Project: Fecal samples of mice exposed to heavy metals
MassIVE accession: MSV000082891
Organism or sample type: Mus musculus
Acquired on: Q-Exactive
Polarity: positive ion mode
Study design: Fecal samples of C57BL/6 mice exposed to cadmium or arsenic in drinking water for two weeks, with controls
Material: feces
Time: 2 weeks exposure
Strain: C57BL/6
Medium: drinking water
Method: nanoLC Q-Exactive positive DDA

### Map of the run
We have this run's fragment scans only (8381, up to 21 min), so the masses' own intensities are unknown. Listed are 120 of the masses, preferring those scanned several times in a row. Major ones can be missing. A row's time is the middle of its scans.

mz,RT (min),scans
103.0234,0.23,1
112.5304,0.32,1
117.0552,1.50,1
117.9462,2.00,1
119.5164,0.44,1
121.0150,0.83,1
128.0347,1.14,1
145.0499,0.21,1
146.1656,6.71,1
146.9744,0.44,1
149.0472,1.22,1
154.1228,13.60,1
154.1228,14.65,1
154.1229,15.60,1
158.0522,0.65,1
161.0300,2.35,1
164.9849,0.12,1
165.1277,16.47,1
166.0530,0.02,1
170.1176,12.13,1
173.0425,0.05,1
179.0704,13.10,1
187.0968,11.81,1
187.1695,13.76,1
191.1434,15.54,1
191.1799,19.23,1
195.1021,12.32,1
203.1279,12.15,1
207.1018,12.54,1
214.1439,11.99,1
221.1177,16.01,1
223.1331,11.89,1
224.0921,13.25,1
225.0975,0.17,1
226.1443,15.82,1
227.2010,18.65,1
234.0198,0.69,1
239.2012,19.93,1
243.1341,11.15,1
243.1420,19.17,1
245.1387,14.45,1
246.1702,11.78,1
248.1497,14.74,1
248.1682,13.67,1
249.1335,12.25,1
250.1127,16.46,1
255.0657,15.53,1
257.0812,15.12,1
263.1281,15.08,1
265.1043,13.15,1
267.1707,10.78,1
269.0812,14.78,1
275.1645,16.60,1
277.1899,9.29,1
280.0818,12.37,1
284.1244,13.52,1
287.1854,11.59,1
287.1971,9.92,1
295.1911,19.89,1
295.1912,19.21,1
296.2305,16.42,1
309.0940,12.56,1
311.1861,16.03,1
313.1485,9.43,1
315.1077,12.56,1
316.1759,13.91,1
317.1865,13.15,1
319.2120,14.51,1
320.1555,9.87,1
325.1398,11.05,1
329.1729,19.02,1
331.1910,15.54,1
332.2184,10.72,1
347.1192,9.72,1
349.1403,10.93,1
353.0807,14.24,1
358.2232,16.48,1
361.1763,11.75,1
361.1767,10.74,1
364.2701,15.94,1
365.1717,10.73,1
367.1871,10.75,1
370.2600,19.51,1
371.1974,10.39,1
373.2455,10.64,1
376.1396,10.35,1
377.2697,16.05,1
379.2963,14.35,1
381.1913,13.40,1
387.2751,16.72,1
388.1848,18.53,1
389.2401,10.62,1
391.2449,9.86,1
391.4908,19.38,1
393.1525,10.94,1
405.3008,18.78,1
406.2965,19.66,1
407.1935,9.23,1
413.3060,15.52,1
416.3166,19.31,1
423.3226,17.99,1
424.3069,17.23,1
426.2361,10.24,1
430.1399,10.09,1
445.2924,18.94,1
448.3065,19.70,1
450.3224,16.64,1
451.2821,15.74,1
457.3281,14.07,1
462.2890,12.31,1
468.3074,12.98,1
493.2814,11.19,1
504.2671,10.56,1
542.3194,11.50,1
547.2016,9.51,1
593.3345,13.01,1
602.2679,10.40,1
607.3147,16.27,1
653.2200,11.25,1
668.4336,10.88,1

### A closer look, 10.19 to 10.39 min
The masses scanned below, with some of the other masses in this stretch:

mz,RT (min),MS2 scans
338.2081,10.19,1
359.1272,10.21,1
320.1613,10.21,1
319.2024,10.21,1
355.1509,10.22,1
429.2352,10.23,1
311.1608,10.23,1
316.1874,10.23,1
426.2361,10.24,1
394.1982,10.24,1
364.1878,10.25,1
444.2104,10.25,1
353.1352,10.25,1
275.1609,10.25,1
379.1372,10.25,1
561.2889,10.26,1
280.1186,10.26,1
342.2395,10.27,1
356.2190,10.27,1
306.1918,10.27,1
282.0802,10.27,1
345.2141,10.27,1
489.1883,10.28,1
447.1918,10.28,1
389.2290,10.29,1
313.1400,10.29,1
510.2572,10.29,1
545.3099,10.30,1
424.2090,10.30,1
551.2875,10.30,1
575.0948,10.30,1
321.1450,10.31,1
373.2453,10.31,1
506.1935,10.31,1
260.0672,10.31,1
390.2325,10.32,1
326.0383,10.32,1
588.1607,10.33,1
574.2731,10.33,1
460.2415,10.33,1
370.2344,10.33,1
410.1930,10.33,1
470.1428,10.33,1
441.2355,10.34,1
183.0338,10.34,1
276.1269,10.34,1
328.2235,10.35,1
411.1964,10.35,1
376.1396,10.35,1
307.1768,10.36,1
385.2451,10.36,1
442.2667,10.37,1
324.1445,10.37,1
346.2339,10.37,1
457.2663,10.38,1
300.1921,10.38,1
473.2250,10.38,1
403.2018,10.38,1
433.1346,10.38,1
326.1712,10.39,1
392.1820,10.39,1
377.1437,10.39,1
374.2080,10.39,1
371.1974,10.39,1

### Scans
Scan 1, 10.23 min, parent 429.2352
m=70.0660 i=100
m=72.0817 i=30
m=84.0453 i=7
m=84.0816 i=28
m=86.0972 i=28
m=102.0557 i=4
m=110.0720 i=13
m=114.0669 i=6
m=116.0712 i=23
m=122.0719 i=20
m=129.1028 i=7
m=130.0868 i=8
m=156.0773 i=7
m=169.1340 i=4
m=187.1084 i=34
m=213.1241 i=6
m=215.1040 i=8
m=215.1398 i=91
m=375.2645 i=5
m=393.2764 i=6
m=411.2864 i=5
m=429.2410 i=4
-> Likely formula C19H32N4O7 ([M+H]+, ion C19H33N4O7+). (p = 0.99) Likely class: Polypeptides.

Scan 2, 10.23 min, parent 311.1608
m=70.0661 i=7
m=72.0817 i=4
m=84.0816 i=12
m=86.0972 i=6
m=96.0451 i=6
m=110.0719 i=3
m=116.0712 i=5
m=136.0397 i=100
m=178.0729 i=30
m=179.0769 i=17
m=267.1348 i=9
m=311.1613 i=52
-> Tentative composition C15H23N2O5+. This ion alone may not settle the call. (p = 0.67)

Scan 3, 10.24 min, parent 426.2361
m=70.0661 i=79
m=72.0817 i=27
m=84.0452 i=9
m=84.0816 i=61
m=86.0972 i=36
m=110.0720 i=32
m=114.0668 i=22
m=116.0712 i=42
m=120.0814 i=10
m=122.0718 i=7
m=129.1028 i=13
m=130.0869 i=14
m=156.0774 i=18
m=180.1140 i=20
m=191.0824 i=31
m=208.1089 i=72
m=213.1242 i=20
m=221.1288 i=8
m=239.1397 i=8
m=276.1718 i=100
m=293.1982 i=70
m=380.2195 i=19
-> Small ions: 116.0712 C5H10NO2+, 110.0720 C5H8N3+, 86.0972 C5H12N+, 84.0816 C5H10N+, 70.0661 C4H8N+. Candidate ion formulas, none certain: C19H32N5O6+, score 0.12.

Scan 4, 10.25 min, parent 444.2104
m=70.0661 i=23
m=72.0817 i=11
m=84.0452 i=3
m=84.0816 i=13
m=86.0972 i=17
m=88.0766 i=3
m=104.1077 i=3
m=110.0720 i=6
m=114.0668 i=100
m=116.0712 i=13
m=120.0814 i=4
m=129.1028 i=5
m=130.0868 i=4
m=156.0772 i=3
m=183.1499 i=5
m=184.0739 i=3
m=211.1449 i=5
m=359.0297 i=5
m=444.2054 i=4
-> Small ions: 116.0712 C5H10NO2+, 114.0668 C4H8N3O+, 86.0972 C5H12N+, 84.0816 C5H10N+, 70.0661 C4H8N+.

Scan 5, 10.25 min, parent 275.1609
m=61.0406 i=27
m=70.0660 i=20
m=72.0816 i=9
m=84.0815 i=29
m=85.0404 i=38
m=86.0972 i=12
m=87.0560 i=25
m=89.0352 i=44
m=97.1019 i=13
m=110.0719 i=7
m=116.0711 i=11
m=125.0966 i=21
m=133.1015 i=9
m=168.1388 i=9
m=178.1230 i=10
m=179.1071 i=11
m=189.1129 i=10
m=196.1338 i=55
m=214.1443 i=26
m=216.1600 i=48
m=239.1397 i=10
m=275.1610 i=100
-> Tentative composition C12H23N2O5+. (p = 0.56)

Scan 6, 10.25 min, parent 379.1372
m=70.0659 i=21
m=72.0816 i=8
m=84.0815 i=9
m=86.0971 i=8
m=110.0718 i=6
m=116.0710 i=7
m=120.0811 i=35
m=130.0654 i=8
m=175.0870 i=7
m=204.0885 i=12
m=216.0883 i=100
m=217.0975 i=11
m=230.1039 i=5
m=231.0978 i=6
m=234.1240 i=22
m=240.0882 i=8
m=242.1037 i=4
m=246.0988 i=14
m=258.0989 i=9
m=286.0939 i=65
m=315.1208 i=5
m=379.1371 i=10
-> Assigned product ions: 286.0939 C13H12N5O3+, 246.0988 C10H16NO6+, 217.0975 C12H13N2O2+, 120.0811 C8H10N+, 84.0815 C5H10N+, 70.0659 C4H8N+. Likely formula C15H18N6O6 ([M+H]+, ion C15H19N6O6+). (p = 0.87).
Chance of each structure for C15H18N6O6 [M+H]+: COC(=O)NC(C(=O)O)C(O)Cc1c(C)nc2n(C)c3nc[nH]c3c(=O)n12 (in silico) (22%) | something else (78%)

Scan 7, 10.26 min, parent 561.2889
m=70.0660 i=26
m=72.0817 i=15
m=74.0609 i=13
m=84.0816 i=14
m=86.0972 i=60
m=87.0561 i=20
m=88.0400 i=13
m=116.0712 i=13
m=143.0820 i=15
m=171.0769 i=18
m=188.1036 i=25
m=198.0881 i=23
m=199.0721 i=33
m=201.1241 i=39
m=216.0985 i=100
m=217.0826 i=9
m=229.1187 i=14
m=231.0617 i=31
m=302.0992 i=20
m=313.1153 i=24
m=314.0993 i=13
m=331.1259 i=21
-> Likely formula C23H40N6O10 ([M+H]+, ion C23H41N6O10+). (p = 0.98) Likely class: Carboxylic acids and derivatives.

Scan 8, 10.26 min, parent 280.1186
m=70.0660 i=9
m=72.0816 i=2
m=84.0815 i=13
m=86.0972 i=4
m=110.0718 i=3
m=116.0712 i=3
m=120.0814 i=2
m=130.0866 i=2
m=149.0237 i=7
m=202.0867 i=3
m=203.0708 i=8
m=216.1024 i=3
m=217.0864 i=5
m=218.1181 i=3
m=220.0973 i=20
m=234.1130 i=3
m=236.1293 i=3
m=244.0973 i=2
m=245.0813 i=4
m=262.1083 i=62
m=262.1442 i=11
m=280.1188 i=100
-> Assigned ions: 262.1083 C14H16NO4+, 220.0973 C12H14NO3+. The ion is C14H18NO5+. (p = 0.97)

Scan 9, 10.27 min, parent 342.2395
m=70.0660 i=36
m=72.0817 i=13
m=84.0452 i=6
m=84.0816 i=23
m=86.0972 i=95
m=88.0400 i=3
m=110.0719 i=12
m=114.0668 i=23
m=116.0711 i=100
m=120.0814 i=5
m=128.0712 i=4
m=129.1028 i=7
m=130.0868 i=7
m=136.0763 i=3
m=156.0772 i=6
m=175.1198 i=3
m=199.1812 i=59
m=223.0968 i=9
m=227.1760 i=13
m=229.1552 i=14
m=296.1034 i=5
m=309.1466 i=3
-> [M+H]+ of C17H31N3O4; a weak lead is Ile-Ile-Pro, CCC(C)C(N)C(=O)NC(C(=O)N1CCCC1C(=O)O)C(C)CC or something close to it. (p = 0.52). Likely class: Carboxylic acids and derivatives.
Chance of each structure for C17H31N3O4 [M+H]+: Ile-Ile-Pro, CCC(C)C(N)C(=O)NC(C(=O)N1CCCC1C(=O)O)C(C)CC (12%) | Ile-Leu-Pro, CCC(C)C(N)C(=O)NC(CC(C)C)C(=O)N1CCCC1C(=O)O (8%) | Leu-Ile-Pro, CCC(C)C(NC(=O)C(N)CC(C)C)C(=O)N1CCCC1C(=O)O (5%) | Leu-Leu-Pro, CC(C)CC(N)C(=O)NC(CC(C)C)C(=O)N1CCCC1C(=O)O (5%) | something else (70%)

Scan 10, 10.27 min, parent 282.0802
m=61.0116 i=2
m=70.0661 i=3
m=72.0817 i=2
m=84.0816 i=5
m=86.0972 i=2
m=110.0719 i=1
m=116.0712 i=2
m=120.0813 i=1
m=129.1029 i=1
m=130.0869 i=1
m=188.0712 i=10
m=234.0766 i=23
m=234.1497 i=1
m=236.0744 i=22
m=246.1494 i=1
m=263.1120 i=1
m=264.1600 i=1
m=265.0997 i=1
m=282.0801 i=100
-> Peaks explained: 236.0744 C12H14NO2S+, 234.0766 C12H12NO4+, 188.0712 C11H10NO2+, 84.0816 C5H10N+, 70.0661 C4H8N+, 61.0116 C2H5S+. Tentative composition C13H16NO4S+. (p = 0.58)

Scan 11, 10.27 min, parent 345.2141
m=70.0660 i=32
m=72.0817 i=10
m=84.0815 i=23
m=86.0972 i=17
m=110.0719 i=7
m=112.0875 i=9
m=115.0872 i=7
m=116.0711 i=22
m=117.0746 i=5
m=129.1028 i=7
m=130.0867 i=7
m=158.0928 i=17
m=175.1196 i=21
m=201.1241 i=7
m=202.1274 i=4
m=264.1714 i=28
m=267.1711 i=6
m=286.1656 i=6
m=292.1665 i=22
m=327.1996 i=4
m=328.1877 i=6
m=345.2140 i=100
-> Losses from the precursor: NH3 to 328.1877. Likely formula C15H28N4O5 ([M+H]+, ion C15H29N4O5+). A better scan would help confirm this. (p = 0.85).
Chance of each structure for C15H28N4O5 [M+H]+: N=C(N)NCCCC(NC(=O)CCCCCCCC(=O)O)C(=O)O (in silico) (17%) | something else (83%)

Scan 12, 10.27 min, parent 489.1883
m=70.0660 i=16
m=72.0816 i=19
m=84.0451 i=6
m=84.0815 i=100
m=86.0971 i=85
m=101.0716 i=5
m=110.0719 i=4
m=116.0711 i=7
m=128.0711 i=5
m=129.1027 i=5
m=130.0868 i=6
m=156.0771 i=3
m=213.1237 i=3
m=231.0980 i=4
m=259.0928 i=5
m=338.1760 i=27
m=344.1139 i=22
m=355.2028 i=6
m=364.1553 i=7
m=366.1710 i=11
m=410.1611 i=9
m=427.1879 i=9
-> Small ions: 116.0711 C5H10NO2+, 86.0971 C5H12N+, 84.0815 C5H10N+, 72.0816 C4H10N+, 70.0660 C4H8N+. Candidate ion formulas, none certain: C24H29N2O9+, score 0.36.

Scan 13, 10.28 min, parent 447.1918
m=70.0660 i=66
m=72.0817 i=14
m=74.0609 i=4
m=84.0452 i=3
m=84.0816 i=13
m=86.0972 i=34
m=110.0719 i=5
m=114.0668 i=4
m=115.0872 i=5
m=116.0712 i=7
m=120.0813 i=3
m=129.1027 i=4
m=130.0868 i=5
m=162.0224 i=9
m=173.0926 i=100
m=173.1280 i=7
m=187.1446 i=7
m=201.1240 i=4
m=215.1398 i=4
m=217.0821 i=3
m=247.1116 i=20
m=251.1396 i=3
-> Tentative composition C18H31N4O7S+. (p = 0.51)

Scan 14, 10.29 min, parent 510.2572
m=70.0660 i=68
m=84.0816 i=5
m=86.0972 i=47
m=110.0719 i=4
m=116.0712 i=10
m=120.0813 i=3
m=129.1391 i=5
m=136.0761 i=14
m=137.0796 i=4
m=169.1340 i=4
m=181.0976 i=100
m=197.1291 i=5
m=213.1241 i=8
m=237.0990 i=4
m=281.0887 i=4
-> Fragments: 213.1241 C10H17N2O3+, 181.0976 C9H13N2O2+, 136.0761 C8H10NO+, 116.0712 C5H10NO2+, 86.0972 C5H12N+, 70.0660 C4H8N+. Tentative composition C23H36N5O8+. (p = 0.51)

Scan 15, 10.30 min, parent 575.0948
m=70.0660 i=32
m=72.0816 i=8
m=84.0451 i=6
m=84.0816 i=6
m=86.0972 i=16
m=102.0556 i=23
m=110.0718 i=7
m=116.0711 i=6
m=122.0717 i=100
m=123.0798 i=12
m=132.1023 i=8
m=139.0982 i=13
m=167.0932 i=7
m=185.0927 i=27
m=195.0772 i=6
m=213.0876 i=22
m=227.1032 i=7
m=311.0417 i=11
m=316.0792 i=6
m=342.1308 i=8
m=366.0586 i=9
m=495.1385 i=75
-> Losses from the precursor: SO3 to 495.1385. Small ions: 139.0982 C6H11N4+, 122.0717 C6H8N3+, 102.0556 C4H8NO2+, 86.0972 C5H12N+, 70.0660 C4H8N+.

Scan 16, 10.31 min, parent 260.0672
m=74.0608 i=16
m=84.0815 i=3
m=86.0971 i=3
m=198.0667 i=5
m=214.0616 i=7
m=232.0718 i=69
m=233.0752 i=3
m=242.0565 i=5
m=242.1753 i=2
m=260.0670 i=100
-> Peaks explained: 242.0565 C12H8N3O3+, 214.0616 C11H8N3O2+, 198.0667 C11H8N3O+. Likely formula C12H9N3O4 ([M+H]+, ion C12H10N3O4+).

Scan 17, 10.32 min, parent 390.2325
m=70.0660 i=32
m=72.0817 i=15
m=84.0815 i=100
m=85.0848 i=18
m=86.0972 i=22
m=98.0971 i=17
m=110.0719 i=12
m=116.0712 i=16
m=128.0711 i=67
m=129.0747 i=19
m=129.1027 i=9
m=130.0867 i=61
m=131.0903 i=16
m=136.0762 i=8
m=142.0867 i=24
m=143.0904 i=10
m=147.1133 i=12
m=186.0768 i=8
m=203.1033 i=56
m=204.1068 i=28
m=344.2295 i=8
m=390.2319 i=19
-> Likely formula C18H32N2O7 ([M+H]+, ion C18H33N2O7+). (p = 0.82) Likely class: Carboxylic acids and derivatives. The selected precursor is its M+1 isotope peak.

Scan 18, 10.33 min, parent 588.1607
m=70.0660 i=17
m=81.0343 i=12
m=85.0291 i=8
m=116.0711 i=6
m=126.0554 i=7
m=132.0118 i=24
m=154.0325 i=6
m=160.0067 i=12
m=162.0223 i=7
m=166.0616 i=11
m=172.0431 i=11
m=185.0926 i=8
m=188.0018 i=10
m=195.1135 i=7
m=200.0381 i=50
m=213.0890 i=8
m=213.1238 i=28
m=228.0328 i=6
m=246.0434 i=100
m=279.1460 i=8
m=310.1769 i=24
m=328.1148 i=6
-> Small ions: 126.0554 C6H8NO2+, 116.0711 C5H10NO2+, 85.0291 C4H5O2+, 81.0343 C5H5O+, 70.0660 C4H8N+.

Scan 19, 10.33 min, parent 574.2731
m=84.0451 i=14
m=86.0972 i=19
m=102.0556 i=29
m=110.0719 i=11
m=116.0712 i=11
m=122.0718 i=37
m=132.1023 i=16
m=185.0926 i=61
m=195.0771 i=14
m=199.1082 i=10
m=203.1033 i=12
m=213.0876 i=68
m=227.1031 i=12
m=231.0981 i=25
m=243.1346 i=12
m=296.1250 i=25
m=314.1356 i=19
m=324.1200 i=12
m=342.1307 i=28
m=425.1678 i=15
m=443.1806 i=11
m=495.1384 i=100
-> Tentative composition C24H40N5O11+. (p = 0.61)

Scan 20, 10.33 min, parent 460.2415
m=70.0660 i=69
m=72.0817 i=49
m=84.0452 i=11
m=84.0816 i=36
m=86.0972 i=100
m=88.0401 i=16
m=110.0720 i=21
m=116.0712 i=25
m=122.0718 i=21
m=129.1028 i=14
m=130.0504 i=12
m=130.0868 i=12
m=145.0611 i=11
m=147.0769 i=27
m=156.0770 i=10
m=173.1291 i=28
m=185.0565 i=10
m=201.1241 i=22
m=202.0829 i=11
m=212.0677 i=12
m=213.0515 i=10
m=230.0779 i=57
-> Likely formula C19H33N5O8 ([M+H]+, ion C19H34N5O8+). (p = 0.94) Likely class: Polypeptides.

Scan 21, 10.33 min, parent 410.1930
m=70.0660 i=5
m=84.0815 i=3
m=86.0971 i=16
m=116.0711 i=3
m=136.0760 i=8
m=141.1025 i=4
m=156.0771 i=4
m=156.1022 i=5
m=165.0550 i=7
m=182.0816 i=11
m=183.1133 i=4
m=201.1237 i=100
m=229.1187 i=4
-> [M+H]+ of C19H27N3O7; a weak lead is Asp-Ile-Tyr, CCC(C)C(NC(=O)C(N)CC(=O)O)C(=O)NC(Cc1ccc(O)cc1)C(=O)O or something close to it. (p = 0.52). Likely class: Polypeptides.
Chance of each structure for C19H27N3O7 [M+H]+: Asp-Ile-Tyr, CCC(C)C(NC(=O)C(N)CC(=O)O)C(=O)NC(Cc1ccc(O)cc1)C(=O)O (32%) | Asp-Leu-Tyr, CC(C)CC(NC(=O)C(N)CC(=O)O)C(=O)NC(Cc1ccc(O)cc1)C(=O)O (8%) | something else (60%)

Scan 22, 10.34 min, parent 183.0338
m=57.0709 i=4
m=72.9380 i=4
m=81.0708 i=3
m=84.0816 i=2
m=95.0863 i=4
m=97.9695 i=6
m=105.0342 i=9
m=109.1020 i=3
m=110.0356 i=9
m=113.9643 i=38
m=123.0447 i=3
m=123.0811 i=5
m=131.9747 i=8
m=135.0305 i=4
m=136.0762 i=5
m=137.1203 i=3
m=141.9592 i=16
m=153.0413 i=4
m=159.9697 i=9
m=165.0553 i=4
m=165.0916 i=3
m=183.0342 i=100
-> Probably not a sample metabolite as such: iron adduct ion, FeC7H13NO+. (p = 0.76)

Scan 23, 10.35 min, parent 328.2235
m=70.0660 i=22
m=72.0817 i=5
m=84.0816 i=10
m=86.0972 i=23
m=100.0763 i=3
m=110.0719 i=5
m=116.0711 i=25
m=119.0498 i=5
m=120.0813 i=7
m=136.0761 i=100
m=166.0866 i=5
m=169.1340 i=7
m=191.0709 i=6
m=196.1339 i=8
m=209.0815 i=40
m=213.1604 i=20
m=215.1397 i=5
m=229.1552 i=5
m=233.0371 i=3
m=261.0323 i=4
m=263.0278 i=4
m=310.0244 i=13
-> Likely formula C16H29N3O4 ([M+H]+, ion C16H30N3O4+). (p = 0.96)

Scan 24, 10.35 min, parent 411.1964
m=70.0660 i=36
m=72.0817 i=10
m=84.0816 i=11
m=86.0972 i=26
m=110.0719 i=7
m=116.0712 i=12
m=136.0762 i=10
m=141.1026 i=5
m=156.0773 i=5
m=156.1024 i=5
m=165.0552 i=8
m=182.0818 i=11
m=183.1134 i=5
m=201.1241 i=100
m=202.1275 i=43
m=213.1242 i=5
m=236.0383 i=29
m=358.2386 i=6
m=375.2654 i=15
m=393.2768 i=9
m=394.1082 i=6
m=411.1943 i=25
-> [M+H]+ of C19H27N3O7; a weak lead is Asp-Ile-Tyr, CCC(C)C(NC(=O)C(N)CC(=O)O)C(=O)NC(Cc1ccc(O)cc1)C(=O)O or something close to it. (p = 0.51) Likely class: Polypeptides. The selected precursor is its M+1 isotope peak.

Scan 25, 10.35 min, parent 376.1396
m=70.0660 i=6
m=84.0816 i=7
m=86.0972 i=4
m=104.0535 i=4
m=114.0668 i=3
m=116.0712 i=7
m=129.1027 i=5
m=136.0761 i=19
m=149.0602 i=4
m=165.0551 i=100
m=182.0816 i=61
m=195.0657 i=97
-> Likely formula C19H21NO7 ([M+H]+, ion C19H22NO7+). (p = 0.86) Likely class: Carboxylic acids and derivatives.

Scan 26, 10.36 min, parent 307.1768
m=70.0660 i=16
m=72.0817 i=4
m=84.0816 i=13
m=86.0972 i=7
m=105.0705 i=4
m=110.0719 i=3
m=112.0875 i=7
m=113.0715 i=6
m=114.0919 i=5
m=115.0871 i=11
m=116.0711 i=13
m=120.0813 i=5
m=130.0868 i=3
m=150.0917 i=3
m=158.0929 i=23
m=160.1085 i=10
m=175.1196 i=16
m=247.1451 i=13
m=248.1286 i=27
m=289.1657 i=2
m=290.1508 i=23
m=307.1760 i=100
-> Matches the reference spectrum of FA 9:4 amide of arginine: C15H22N4O3, ion [M+H]+. (N-acyl amide)

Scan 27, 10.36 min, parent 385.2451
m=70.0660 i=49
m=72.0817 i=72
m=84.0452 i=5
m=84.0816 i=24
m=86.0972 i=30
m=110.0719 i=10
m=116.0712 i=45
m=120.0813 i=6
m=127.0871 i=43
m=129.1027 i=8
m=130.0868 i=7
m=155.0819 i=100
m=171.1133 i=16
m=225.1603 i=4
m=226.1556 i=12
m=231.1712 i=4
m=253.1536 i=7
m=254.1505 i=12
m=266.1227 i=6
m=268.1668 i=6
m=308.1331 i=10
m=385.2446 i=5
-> Likely formula C18H32N4O5 ([M+H]+, ion C18H33N4O5+). (p = 0.91). Likely class: Polypeptides. A better scan would help confirm this.
Chance of each structure for C18H32N4O5 [M+H]+: CC(C)CC(NC(=O)C1CCCN1C(=O)CNC(=O)C(N)C(C)C)C(=O)O (in silico) (4%) | CCC(C)C(NC(=O)C1CCCN1C(=O)CNC(=O)C(N)C(C)C)C(=O)O (in silico) (3%) | CCC(C)C(NC(=O)C1CCCN1C(=O)C(NC(=O)CN)C(C)C)C(=O)O (in silico) (3%) | something else (90%)

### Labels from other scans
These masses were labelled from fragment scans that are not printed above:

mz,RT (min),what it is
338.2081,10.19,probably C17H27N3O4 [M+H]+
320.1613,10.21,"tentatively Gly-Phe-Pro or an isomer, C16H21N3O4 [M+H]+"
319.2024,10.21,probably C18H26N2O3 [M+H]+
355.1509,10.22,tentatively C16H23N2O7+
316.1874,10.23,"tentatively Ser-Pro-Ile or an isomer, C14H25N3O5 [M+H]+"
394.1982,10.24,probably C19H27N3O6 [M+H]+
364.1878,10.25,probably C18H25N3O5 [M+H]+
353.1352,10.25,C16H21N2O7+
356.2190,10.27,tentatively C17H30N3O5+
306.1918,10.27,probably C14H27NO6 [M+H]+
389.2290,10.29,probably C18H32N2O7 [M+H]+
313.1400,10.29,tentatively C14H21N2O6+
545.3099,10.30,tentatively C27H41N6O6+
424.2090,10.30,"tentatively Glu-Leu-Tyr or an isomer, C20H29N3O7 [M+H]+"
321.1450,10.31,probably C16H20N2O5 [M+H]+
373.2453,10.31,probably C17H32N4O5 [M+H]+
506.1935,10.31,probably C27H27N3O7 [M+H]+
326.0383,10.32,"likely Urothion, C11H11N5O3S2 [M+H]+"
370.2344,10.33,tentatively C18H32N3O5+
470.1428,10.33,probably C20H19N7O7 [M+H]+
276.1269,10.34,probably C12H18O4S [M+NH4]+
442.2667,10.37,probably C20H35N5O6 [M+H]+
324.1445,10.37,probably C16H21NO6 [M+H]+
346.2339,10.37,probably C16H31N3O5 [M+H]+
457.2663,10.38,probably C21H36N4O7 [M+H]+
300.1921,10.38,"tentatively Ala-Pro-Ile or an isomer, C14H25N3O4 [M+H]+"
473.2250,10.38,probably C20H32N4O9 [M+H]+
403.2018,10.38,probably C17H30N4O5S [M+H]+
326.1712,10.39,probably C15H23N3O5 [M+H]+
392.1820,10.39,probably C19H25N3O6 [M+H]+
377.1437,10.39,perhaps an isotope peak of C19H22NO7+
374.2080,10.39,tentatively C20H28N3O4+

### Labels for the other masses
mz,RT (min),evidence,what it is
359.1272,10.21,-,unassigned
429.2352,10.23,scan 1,probably C19H32N4O7 [M+H]+
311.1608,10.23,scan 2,tentatively C15H23N2O5+
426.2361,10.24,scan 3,unassigned
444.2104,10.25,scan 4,unassigned
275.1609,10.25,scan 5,tentatively C12H23N2O5+
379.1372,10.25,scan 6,probably C15H18N6O6 [M+H]+
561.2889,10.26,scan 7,probably C23H40N6O10 [M+H]+
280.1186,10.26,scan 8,C14H18NO5+
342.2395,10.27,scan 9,"tentatively Ile-Ile-Pro or an isomer, C17H31N3O4 [M+H]+"
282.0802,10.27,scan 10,tentatively C13H16NO4S+
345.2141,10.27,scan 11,probably C15H28N4O5 [M+H]+
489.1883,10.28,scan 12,unassigned
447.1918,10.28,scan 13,tentatively C18H31N4O7S+
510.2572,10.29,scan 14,tentatively C23H36N5O8+
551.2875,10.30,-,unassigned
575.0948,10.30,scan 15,unassigned
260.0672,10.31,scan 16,probably C12H9N3O4 [M+H]+
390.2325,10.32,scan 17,perhaps an isotope peak of C18H33N2O7+
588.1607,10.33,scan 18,unassigned
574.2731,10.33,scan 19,tentatively C24H40N5O11+
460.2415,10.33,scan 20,probably C19H33N5O8 [M+H]+
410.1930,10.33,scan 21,"tentatively Asp-Ile-Tyr or an isomer, C19H27N3O7 [M+H]+"
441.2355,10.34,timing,probably [M+NH4]+ of the molecule that gives 424.2090 (tentatively Glu-Leu-Tyr or an isomer)
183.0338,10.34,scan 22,probably an iron adduct ion
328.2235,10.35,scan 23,probably C16H29N3O4 [M+H]+
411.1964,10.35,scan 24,perhaps an isotope peak of C19H28N3O7+
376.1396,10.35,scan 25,probably C19H21NO7 [M+H]+
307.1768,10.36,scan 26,"putatively FA 9:4 amide of arginine, C15H22N4O3 [M+H]+"
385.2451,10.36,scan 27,probably C18H32N4O5 [M+H]+
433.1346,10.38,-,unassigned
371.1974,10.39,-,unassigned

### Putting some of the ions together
- At 10.30 min, 2 masses probably come from one molecule, tentatively Glu-Leu-Tyr or an isomer (C20H29N3O7): 424.2090 [M+H]+ and 441.2355 [M+NH4]+.